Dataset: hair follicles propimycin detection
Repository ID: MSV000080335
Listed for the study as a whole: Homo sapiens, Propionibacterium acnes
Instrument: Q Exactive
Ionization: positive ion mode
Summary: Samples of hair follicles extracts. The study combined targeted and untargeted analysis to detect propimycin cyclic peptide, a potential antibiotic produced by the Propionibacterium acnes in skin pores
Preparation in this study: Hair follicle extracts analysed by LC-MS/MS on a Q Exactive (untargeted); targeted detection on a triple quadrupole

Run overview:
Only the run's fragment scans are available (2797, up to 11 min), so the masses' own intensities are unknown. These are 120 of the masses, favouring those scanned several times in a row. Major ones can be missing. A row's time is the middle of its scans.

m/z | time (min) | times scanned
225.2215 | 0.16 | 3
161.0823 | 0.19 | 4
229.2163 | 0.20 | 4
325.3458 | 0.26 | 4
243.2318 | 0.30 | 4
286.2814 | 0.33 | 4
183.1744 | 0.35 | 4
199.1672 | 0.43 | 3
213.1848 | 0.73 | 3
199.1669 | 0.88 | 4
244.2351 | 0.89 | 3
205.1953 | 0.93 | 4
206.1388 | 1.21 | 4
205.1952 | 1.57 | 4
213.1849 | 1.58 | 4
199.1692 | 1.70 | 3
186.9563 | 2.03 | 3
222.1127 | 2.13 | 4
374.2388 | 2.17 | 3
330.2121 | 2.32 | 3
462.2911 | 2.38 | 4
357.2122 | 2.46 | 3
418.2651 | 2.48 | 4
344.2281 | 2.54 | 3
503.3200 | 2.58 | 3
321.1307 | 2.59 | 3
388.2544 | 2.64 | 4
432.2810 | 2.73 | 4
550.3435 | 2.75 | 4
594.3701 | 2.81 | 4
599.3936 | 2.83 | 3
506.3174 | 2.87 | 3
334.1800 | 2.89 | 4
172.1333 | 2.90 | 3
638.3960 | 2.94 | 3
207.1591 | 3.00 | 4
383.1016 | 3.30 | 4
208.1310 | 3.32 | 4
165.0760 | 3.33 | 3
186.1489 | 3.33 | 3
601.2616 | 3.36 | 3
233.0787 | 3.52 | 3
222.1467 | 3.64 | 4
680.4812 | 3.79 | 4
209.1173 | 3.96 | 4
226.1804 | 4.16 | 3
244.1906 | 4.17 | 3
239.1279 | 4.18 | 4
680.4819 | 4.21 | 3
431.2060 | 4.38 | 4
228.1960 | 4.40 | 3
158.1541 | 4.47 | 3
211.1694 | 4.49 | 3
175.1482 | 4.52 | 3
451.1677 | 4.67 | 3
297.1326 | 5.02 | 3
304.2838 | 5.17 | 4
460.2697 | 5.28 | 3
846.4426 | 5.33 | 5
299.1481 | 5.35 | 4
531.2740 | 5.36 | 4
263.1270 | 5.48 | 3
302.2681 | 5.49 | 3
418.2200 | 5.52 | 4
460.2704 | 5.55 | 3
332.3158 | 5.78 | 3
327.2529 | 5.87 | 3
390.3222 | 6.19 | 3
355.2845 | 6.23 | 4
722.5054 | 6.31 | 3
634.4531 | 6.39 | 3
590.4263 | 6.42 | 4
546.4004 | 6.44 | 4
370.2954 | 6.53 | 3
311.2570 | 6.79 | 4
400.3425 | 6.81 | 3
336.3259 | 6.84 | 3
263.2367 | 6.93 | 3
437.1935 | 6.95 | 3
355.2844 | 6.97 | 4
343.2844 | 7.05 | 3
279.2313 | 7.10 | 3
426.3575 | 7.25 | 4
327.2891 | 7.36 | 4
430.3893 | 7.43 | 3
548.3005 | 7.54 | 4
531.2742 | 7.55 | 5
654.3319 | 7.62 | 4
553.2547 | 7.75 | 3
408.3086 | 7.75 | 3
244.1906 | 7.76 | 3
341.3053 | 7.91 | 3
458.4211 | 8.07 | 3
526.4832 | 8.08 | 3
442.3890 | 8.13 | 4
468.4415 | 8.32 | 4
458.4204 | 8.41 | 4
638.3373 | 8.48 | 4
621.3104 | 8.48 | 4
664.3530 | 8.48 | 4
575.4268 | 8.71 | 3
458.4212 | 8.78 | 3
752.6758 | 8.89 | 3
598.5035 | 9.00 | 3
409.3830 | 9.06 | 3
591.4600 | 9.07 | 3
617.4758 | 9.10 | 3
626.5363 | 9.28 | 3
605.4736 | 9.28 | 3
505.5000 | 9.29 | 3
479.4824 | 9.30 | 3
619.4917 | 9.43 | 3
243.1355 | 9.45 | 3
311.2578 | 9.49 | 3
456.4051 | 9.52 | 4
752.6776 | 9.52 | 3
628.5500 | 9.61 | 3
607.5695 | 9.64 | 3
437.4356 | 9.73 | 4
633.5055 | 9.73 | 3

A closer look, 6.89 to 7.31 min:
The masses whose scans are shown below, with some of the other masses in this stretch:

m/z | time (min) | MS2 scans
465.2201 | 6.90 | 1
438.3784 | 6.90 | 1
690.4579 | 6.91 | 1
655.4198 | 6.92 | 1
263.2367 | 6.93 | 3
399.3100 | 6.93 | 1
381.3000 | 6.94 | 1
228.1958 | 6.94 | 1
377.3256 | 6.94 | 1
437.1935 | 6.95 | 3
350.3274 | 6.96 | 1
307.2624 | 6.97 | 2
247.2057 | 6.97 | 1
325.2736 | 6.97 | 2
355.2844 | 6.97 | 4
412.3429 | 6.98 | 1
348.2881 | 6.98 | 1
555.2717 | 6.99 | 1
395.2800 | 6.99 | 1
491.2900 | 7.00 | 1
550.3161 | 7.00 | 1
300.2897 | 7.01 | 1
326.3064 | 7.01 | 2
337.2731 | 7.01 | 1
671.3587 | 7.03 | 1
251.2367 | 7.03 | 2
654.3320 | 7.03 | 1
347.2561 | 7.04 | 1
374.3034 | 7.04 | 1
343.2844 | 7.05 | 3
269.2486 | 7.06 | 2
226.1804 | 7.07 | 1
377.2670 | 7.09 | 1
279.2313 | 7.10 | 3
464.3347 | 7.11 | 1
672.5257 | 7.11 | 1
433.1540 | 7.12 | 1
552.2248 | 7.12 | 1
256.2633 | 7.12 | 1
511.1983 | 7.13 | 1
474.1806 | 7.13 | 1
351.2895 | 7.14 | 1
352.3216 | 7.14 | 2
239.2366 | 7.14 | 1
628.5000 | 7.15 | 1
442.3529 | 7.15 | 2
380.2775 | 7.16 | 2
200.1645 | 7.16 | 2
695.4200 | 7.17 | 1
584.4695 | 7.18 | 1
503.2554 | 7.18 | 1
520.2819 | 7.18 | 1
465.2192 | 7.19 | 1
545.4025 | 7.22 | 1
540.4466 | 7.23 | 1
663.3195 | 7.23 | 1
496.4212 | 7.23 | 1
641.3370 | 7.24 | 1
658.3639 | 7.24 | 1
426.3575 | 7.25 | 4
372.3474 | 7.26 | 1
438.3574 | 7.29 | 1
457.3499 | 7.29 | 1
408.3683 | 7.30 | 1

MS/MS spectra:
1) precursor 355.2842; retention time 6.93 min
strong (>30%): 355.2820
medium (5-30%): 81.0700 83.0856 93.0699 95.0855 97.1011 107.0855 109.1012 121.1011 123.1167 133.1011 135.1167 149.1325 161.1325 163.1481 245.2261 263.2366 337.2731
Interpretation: C21H39O4+; most likely C21H38O4 as [M+H]+. No structure assigned. Confidence 0.95.
Annotated peaks: 355.2820 precursor; 337.2731 C21H37O3+ loss of H2O; 263.2366 C18H31O+ loss of C3H8O3; 245.2261 C18H29+; 163.1481 C12H19+; 161.1325 C12H17+; 149.1325 C11H17+; 133.1011 C10H13+; 109.1012 C8H13+; 107.0855 C8H11+; 97.1011 C7H13+; 95.0855 C7H11+; 93.0699 C7H9+; 83.0856 C6H11+; 81.0700 C6H9+

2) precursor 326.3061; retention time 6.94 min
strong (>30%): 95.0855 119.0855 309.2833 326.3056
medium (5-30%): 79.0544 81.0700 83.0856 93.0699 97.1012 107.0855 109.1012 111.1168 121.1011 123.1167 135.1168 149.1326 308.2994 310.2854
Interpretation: The ion is C20H40NO2+. Confidence 1.00.
Annotated peaks: 326.3056 precursor; 149.1326 C11H17+; 119.0855 C9H11+; 111.1168 C8H15+; 109.1012 C8H13+; 107.0855 C8H11+; 97.1012 C7H13+; 95.0855 C7H11+; 93.0699 C7H9+; 83.0856 C6H11+; 81.0700 C6H9+; 79.0544 C6H7+

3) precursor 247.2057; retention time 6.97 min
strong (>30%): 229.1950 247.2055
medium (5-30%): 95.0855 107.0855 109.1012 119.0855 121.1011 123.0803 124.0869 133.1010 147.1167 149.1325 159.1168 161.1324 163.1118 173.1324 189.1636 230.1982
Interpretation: The ion is C17H27O+. Confidence 1.00.
Annotated peaks: 247.2055 precursor; 229.1950 C17H25+ loss of H2O; 189.1636 C14H21+ loss of C3H6O; 173.1324 C13H17+ loss of C4H10O; 163.1118 C11H15O+ loss of C6H12; 161.1324 C12H17+ loss of C5H10O; 159.1168 C12H15+ loss of C5H12O; 149.1325 C11H17+ loss of C6H10O; 147.1167 C11H15+; 133.1010 C10H13+; 123.0803 C8H11O+; 119.0855 C9H11+; 109.1012 C8H13+; 107.0855 C8H11+; 95.0855 C7H11+
Ranked candidates for C17H26O [M+H]+: Acetylcedrene, CC(=O)C1=C(C)C2CC3(C1)C(C)CCC3C2(C)C, p=9%; C=C1CCC23CC1C(C)(C)C2C(C(C)=O)CC3C, p=4%; something else, p=87%

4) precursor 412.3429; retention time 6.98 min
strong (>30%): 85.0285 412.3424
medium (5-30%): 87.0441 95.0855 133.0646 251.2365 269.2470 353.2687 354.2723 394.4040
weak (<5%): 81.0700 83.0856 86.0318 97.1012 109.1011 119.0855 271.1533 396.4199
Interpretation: [M+H]+ of CAR 17:1, C24H45NO4 (rule-based lipid annotation). The chain is known only by its carbons and double bonds.
Annotated peaks: 412.3424 precursor; 353.2687 C21H37O4+ loss of C3H9N; 269.2470 C17H33O2+; 251.2365 C17H31O+; 133.0646 C9H9O+; 95.0855 C7H11+; 87.0441 C4H7O2+; 85.0285 C4H5O2+; 81.0700 C6H9+

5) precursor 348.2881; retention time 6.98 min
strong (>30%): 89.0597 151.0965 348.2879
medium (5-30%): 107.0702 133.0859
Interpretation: The ion is C20H39NNaO2+. This ion alone may not settle the call. Confidence 0.90.

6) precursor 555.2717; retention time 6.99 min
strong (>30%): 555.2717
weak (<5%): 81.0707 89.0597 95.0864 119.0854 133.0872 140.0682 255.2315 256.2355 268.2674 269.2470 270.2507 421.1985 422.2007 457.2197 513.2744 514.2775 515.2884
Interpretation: By mass alone: 119.0854 C9H11+, 95.0864 C7H11+, 89.0597 C4H9O2+, 81.0707 C6H9+. Often a marker: 89.0597 (polyethylene glycol unit); isomers are possible.

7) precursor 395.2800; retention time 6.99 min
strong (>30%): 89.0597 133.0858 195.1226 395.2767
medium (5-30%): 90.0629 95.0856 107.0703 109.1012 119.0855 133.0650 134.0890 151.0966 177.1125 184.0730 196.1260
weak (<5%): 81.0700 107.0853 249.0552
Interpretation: By mass alone: 119.0855 C9H11+, 109.1012 C8H13+, 107.0703 C4H11O3+, 95.0856 C7H11+, 89.0597 C4H9O2+. Often a marker: 89.0597 (polyethylene glycol unit); isomers are possible. Formula candidates: C23H39O5+ 0.45.

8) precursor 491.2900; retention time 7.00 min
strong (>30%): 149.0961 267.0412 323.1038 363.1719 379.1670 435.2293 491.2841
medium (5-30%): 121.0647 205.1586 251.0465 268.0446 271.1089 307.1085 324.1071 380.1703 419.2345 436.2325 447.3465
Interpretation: C28H44O5P+; most likely C28H43O5P as [M+H]+. No structure assigned. Confidence 0.75.
Annotated peaks: 435.2293 C24H36O5P+ loss of C4H8; 419.2345 C24H36O4P+ loss of C4H8O; 379.1670 C20H28O5P+; 363.1719 C20H28O4P+; 323.1038 C16H20O5P+; 307.1085 C16H20O4P+; 271.1089 C13H20O4P+; 267.0412 C12H12O5P+; 251.0465 C12H12O4P+; 205.1586 C14H21O+; 149.0961 C10H13O+; 121.0647 C8H9O+

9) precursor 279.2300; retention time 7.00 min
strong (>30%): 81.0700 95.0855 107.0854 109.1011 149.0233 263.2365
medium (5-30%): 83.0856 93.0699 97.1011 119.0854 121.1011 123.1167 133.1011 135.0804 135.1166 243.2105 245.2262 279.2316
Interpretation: The ion is C18H31O2+. Confidence 1.00.
Annotated peaks: 279.2316 precursor; 243.2105 C18H27+ loss of 2 H2O; 135.0804 C9H11O+; 133.1011 C10H13+; 119.0854 C9H11+; 109.1011 C8H13+; 107.0854 C8H11+; 97.1011 C7H13+; 95.0855 C7H11+; 93.0699 C7H9+; 83.0856 C6H11+; 81.0700 C6H9+

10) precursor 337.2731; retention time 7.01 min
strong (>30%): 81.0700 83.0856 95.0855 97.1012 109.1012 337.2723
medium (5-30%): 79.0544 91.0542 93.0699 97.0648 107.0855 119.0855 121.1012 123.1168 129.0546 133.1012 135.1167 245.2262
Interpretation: Appears at about the same time as scan 1, and the two masses fit one molecule, C21H38O4, as [M+H]+ there and [M+H-H2O]+ here. Tentatively the lipid MG 18:2 (C21H38O4, [M+H-H2O]+). Confidence 0.58.
Annotated peaks: 337.2723 precursor; 245.2262 C18H29+ loss of C3H8O3; 133.1012 C10H13+; 129.0546 C6H9O3+; 119.0855 C9H11+; 109.1012 C8H13+; 107.0855 C8H11+; 97.1012 C7H13+; 97.0648 C6H9O+; 95.0855 C7H11+; 93.0699 C7H9+; 91.0542 C7H7+; 83.0856 C6H11+; 81.0700 C6H9+; 79.0544 C6H7+

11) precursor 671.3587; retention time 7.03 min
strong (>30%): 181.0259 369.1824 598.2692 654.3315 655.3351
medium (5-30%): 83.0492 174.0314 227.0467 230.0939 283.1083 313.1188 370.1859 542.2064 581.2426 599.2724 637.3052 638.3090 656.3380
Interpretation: Mass differences fit NH3 to 654.3315. By mass alone: 83.0492 C5H7O+.

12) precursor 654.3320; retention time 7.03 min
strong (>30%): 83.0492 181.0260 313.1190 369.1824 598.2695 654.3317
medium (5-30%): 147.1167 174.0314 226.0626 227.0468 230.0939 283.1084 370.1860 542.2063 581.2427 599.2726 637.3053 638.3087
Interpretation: Ion formula probably C33H54NO8P2+. Confidence 0.52.
Annotated peaks: 654.3317 precursor; 637.3053 C33H51O8P2+ loss of NH3; 598.2695 C29H46NO8P2+ loss of C4H8; 581.2427 C29H43O8P2+ loss of C4H11N; 542.2063 C25H38NO8P2+; 369.1824 C19H30O5P+; 313.1190 C15H22O5P+; 283.1084 C14H20O4P+; 230.0939 C10H17NO3P+; 227.0468 C10H12O4P+; 226.0626 C10H13NO3P+; 181.0260 C5H10O5P+; 174.0314 C6H9NO3P+; 147.1167 C11H15+; 83.0492 C5H7O+

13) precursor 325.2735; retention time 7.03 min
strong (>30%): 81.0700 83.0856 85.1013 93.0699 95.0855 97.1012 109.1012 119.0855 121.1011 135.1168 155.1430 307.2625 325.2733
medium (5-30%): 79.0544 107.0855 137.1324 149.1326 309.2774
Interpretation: The ion is C20H37O3+. Confidence 0.99. Likely class: Glycerolipids.
Annotated peaks: 325.2733 precursor; 307.2625 C20H35O2+ loss of H2O; 155.1430 C10H19O+; 149.1326 C11H17+; 137.1324 C10H17+; 119.0855 C9H11+; 109.1012 C8H13+; 107.0855 C8H11+; 97.1012 C7H13+; 95.0855 C7H11+; 93.0699 C7H9+; 85.1013 C6H13+; 83.0856 C6H11+; 81.0700 C6H9+; 79.0544 C6H7+

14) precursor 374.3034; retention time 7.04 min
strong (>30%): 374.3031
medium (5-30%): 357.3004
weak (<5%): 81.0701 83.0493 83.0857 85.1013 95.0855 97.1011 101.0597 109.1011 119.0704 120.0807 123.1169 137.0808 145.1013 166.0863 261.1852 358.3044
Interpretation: Ion formula probably C24H40NO2+. This scan alone may not settle the call.

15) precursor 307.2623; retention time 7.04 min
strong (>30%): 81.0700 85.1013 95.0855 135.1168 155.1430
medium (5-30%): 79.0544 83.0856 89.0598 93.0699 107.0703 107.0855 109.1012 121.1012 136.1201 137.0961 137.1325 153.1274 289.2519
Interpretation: C20H34O2, [M+H]+: FA 20:3 or an isomer (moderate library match). Double-bond position and branching are not determined.
Annotated peaks: 289.2519 C20H33O+ loss of H2O; 153.1274 C10H17O+; 137.1325 C10H17+; 137.0961 C9H13O+; 109.1012 C8H13+; 107.0855 C8H11+; 95.0855 C7H11+; 93.0699 C7H9+; 83.0856 C6H11+; 81.0700 C6H9+; 79.0544 C6H7+

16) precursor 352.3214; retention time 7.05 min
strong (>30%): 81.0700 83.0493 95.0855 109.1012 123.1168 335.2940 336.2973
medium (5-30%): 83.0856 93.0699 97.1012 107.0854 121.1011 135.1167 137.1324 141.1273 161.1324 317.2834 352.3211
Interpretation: Tentatively the lipid FA 22:3 (C22H38O2, [M+NH4]+). Confidence 0.63.
Annotated peaks: 352.3211 precursor; 335.2940 C22H39O2+ loss of NH3; 317.2834 C22H37O+ loss of H2O + NH3; 161.1324 C12H17+; 141.1273 C9H17O+; 137.1324 C10H17+; 109.1012 C8H13+; 107.0854 C8H11+; 97.1012 C7H13+; 95.0855 C7H11+; 93.0699 C7H9+; 83.0856 C6H11+; 83.0493 C5H7O+; 81.0700 C6H9+

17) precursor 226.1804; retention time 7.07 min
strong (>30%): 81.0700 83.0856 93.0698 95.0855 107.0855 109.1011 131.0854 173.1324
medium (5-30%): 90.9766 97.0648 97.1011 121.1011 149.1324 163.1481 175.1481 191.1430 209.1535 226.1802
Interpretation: Level 3: related to the [M+H-H2O]+ ion of Brassylic acid, O=C(O)CCCCCCCCCCCC(=O)O, with +HN -O (-0.9840 Da). That gives C13H24NO2+. Likely change: O replaced by NH (such as acid to amide). The link is tentative.
Annotated peaks: 226.1802 precursor; 209.1535 C13H21O2+ loss of NH3; 191.1430 C13H19O+ loss of H2O + NH3; 173.1324 C13H17+ loss of 2 H2O + NH3; 163.1481 C12H19+ loss of CH5NO2; 149.1324 C11H17+ loss of C2H7NO2; 131.0854 C10H11+; 109.1011 C8H13+; 107.0855 C8H11+; 97.1011 C7H13+; 97.0648 C6H9O+; 95.0855 C7H11+; 93.0698 C7H9+; 83.0856 C6H11+; 81.0700 C6H9+

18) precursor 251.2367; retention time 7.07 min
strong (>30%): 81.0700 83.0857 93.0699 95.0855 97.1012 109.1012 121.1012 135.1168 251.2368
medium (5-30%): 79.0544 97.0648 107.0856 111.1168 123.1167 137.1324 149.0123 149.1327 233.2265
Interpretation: The ion is C17H31O+. May be an in-source fragment. Confidence 1.00.
Annotated peaks: 251.2368 precursor; 233.2265 C17H29+ loss of H2O; 149.1327 C11H17+; 137.1324 C10H17+; 111.1168 C8H15+; 109.1012 C8H13+; 107.0856 C8H11+; 97.1012 C7H13+; 97.0648 C6H9O+; 95.0855 C7H11+; 93.0699 C7H9+; 83.0857 C6H11+; 81.0700 C6H9+; 79.0544 C6H7+

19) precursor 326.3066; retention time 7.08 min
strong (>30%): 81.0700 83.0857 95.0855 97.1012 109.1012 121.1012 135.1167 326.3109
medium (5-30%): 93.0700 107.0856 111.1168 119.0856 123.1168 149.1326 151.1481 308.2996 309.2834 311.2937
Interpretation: Tentative: NAE 18:1 (C20H39NO2, [M+H]+). Double-bond position and branching are not determined.
Annotated peaks: 151.1481 C11H19+; 149.1326 C11H17+; 111.1168 C8H15+; 109.1012 C8H13+; 107.0856 C8H11+; 97.1012 C7H13+; 95.0855 C7H11+; 93.0700 C7H9+; 83.0857 C6H11+; 81.0700 C6H9+

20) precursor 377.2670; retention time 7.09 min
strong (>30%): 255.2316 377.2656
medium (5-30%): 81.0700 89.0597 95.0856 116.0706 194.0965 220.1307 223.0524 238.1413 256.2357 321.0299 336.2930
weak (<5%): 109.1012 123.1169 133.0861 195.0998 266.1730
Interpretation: The ion is C21H38NaO4+. This ion alone may not settle the call.

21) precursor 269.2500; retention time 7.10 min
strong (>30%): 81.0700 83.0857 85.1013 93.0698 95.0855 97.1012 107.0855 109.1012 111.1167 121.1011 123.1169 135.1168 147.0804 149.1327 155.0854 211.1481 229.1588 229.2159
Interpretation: Not annotated.

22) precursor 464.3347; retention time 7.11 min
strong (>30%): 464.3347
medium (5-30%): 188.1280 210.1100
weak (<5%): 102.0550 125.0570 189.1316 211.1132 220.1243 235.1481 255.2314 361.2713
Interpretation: C25H47NNaO5+; most likely C25H47NO5 as [M+Na]+. No structure assigned. Confidence 0.91.
Annotated peaks: 464.3347 precursor; 361.2713 C21H38NaO3+; 235.1481 C18H19+; 210.1100 C9H17NNaO3+; 188.1280 C9H18NO3+; 125.0570 C5H10NaO2+; 102.0550 C4H8NO2+

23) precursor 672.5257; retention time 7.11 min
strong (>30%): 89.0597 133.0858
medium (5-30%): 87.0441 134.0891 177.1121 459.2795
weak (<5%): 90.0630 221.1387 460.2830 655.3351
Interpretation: C34H74NO11+; most likely C34H70O11 as [M+NH4]+. No structure assigned. Confidence 0.92.
Annotated peaks: 459.2795 C20H43O11+; 177.1121 C8H17O4+; 133.0858 C6H13O3+; 89.0597 C4H9O2+; 87.0441 C4H7O2+
Ranked candidates for C34H70O11 [M+NH4]+: CCCCCCCCCCCCCCOCCOCCOCCOCCOCCOCCOCCOCCOCCOCCO, p=28%; CCCCCCCCCCCCC(C)OCCOCCOCCOCCOCCOCCOCCOCCOCCOCCO (in silico), p=5%; something else, p=67%

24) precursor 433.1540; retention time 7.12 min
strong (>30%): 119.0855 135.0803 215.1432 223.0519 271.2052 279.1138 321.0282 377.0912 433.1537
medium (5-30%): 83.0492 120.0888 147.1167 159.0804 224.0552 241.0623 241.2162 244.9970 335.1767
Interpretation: Mass differences fit C4H8 to 377.0912, H3PO4 to 335.1767. By mass alone: 147.1167 C11H15+, 119.0855 C9H11+, 83.0492 C5H7O+.

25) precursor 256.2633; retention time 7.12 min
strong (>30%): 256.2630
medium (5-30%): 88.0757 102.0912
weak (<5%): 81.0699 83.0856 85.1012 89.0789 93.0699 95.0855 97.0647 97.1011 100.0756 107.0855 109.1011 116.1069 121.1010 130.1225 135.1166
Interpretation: Tentative: Palmitamide (C16H33NO, [M+H]+), CCCCCCCCCCCCCCCC(N)=O, or a close isomer. The spectrum does not place double bonds or branches.
Annotated peaks: 256.2630 precursor; 130.1225 C7H16NO+; 116.1069 C6H14NO+; 109.1011 C8H13+; 102.0912 C5H12NO+; 100.0756 C5H10NO+; 97.1011 C7H13+; 95.0855 C7H11+; 88.0757 C4H10NO+; 85.1012 C6H13+; 83.0856 C6H11+; 81.0699 C6H9+

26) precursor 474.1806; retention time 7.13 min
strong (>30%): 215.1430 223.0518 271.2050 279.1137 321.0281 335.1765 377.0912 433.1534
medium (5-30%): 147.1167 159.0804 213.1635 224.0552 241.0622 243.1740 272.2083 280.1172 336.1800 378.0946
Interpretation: By mass alone: 147.1167 C11H15+.

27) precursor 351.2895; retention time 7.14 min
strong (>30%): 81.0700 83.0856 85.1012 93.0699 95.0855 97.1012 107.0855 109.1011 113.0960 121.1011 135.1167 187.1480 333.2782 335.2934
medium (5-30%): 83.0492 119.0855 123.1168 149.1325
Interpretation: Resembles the [M+H]+ spectrum of FA 20:2 (m/z 309.2788); the precursor differs by +C2H2O. Ion C22H39O3+, neutral C22H38O3. The formula is firmer than the structure.
Annotated peaks: 333.2782 C22H37O2+ loss of H2O; 149.1325 C11H17+; 119.0855 C9H11+; 109.1011 C8H13+; 107.0855 C8H11+; 97.1012 C7H13+; 95.0855 C7H11+; 93.0699 C7H9+; 85.1012 C6H13+; 83.0856 C6H11+; 83.0492 C5H7O+; 81.0700 C6H9+

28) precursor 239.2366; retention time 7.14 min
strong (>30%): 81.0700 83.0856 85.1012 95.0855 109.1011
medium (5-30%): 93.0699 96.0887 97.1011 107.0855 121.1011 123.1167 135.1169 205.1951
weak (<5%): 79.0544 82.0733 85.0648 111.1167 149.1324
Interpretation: The ion is C16H31O+. Confidence 1.00.
Annotated peaks: 205.1951 C15H25+; 111.1167 C8H15+; 109.1011 C8H13+; 107.0855 C8H11+; 97.1011 C7H13+; 95.0855 C7H11+; 93.0699 C7H9+; 85.1012 C6H13+; 83.0856 C6H11+; 81.0700 C6H9+; 79.0544 C6H7+

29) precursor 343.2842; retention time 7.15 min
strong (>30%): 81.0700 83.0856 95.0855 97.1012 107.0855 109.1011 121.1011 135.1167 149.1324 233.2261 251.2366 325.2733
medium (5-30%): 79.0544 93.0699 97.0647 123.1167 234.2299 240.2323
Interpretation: [M+H]+ of MG 17:1, C20H38O4. Confidence 0.96.
Annotated peaks: 325.2733 C20H37O3+ loss of H2O; 251.2366 C17H31O+ loss of C3H8O3; 233.2261 C17H29+; 149.1324 C11H17+; 109.1011 C8H13+; 107.0855 C8H11+; 97.1012 C7H13+; 97.0647 C6H9O+; 95.0855 C7H11+; 93.0699 C7H9+; 83.0856 C6H11+; 81.0700 C6H9+; 79.0544 C6H7+

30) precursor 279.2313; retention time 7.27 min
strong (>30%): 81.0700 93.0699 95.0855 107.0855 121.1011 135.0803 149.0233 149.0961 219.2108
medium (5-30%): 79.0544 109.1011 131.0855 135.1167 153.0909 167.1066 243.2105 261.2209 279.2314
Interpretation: The ion is C18H31O2+. Confidence 1.00.
Annotated peaks: 279.2314 precursor; 261.2209 C18H29O+ loss of H2O; 243.2105 C18H27+ loss of 2 H2O; 219.2108 C16H27+ loss of C2H4O2; 167.1066 C10H15O2+; 153.0909 C9H13O2+; 149.0961 C10H13O+; 135.0803 C9H11O+; 131.0855 C10H11+; 109.1011 C8H13+; 107.0855 C8H11+; 95.0855 C7H11+; 93.0699 C7H9+; 81.0700 C6H9+; 79.0544 C6H7+

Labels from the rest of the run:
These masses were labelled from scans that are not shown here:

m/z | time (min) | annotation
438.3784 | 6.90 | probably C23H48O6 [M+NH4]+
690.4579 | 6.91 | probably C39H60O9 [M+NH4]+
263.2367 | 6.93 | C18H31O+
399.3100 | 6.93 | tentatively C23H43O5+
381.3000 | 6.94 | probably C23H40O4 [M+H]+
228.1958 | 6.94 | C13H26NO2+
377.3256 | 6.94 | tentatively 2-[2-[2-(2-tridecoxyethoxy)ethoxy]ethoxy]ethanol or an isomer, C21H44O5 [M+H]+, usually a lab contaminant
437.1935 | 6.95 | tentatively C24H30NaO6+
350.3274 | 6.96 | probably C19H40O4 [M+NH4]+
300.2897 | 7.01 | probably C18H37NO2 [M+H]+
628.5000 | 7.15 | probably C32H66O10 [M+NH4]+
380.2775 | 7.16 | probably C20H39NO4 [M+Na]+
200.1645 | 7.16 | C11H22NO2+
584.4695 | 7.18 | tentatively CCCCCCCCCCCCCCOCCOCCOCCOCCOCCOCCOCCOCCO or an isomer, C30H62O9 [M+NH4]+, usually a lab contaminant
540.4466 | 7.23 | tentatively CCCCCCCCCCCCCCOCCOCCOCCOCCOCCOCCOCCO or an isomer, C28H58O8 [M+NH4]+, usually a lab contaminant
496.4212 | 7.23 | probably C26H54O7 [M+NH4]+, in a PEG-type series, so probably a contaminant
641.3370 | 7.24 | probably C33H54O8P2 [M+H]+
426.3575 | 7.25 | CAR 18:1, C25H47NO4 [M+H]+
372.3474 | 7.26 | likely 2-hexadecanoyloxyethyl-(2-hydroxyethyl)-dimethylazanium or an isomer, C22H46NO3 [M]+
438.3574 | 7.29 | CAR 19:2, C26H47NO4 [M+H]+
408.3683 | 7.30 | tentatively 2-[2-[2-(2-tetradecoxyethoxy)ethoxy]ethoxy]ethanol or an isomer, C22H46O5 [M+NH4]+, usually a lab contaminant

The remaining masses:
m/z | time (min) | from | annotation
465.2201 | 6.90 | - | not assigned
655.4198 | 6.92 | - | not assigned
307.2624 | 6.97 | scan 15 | tentatively FA 20:3 or an isomer, C20H34O2 [M+H]+
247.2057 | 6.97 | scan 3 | C17H27O+
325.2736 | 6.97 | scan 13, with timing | probably [M+H-H2O]+ of the molecule that gives 343.2844 (MG 17:1)
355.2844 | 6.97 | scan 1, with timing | probably [M+H]+ of the molecule that gives 337.2731 (tentatively MG 18:2)
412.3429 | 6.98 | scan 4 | CAR 17:1, C24H45NO4 [M+H]+
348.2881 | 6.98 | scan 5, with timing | probably [M+Na]+ of the molecule that gives 326.3064 (tentatively NAE 18:1 or an isomer)
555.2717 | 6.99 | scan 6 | not assigned
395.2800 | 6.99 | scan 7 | not assigned
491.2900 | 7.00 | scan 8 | probably C28H43O5P [M+H]+
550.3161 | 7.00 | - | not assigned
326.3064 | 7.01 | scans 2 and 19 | tentatively NAE 18:1 or an isomer, C20H39NO2 [M+H]+
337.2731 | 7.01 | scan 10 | tentatively MG 18:2, C21H38O4 [M+H-H2O]+
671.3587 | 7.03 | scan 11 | not assigned
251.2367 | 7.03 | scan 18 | C17H31O+
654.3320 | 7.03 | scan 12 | tentatively C33H54NO8P2+
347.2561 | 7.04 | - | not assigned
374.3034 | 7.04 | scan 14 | tentatively C24H40NO2+
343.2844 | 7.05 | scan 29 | MG 17:1, C20H38O4 [M+H]+
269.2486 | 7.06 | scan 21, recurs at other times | not assigned (perhaps background, or a peak's tail)
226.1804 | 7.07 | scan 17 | C13H24NO2+
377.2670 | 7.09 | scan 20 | probably C21H38NaO4+
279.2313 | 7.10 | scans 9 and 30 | C18H31O2+
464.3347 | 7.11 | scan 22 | probably C25H47NO5 [M+Na]+
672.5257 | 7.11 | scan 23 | probably C34H70O11 [M+NH4]+
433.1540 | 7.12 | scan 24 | not assigned
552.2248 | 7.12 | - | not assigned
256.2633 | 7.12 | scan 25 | tentatively Palmitamide or an isomer, C16H33NO [M+H]+, usually a lab contaminant
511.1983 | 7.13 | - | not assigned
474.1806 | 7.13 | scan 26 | not assigned
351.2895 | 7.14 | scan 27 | probably C22H38O3 [M+H]+
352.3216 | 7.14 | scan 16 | tentatively FA 22:3, C22H38O2 [M+NH4]+
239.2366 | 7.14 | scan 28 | C16H31O+
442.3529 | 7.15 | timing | probably [M+H]+ of the molecule that gives 464.3347 (C25H47NO5)
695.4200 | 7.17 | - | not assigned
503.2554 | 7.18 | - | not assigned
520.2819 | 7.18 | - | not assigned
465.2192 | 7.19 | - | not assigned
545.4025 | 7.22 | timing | probably [M+Na]+ of the molecule that gives 540.4466 (tentatively CCCCCCCCCCCCCCOCCOCCOCCOCCOCCOCCOCCO or an isomer), usually a lab contaminant
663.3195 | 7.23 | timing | probably [M+Na]+ of the molecule that gives 641.3370 (C33H54O8P2)
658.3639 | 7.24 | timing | probably [M+NH4]+ of the molecule that gives 641.3370 (C33H54O8P2)
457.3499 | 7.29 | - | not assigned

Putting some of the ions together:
- At 7.01 min, 2 masses probably come from one molecule, tentatively NAE 18:1 or an isomer (C20H39NO2): 326.3064 [M+H]+ and 348.2881 [M+Na]+.
- At 7.01 min, 2 masses probably come from one molecule, tentatively MG 18:2 (C21H38O4): 337.2731 [M+H-H2O]+ and 355.2844 [M+H]+.
- At 7.05 min, 2 masses probably come from one molecule, MG 17:1 (C20H38O4): 343.2844 [M+H]+ and 325.2736 [M+H-H2O]+.
- At 7.11 min, 2 masses probably come from one molecule, C25H47NO5: 464.3347 [M+Na]+ and 442.3529 [M+H]+.
- At 7.23 min, 2 masses probably come from one molecule, tentatively CCCCCCCCCCCCCCOCCOCCOCCOCCOCCOCCOCCO or an isomer (C28H58O8), usually a lab contaminant: 540.4466 [M+NH4]+ and 545.4025 [M+Na]+.
- At 7.24 min, 3 masses probably come from one molecule, C33H54O8P2: 641.3370 [M+H]+, 663.3195 [M+Na]+ and 658.3639 [M+NH4]+.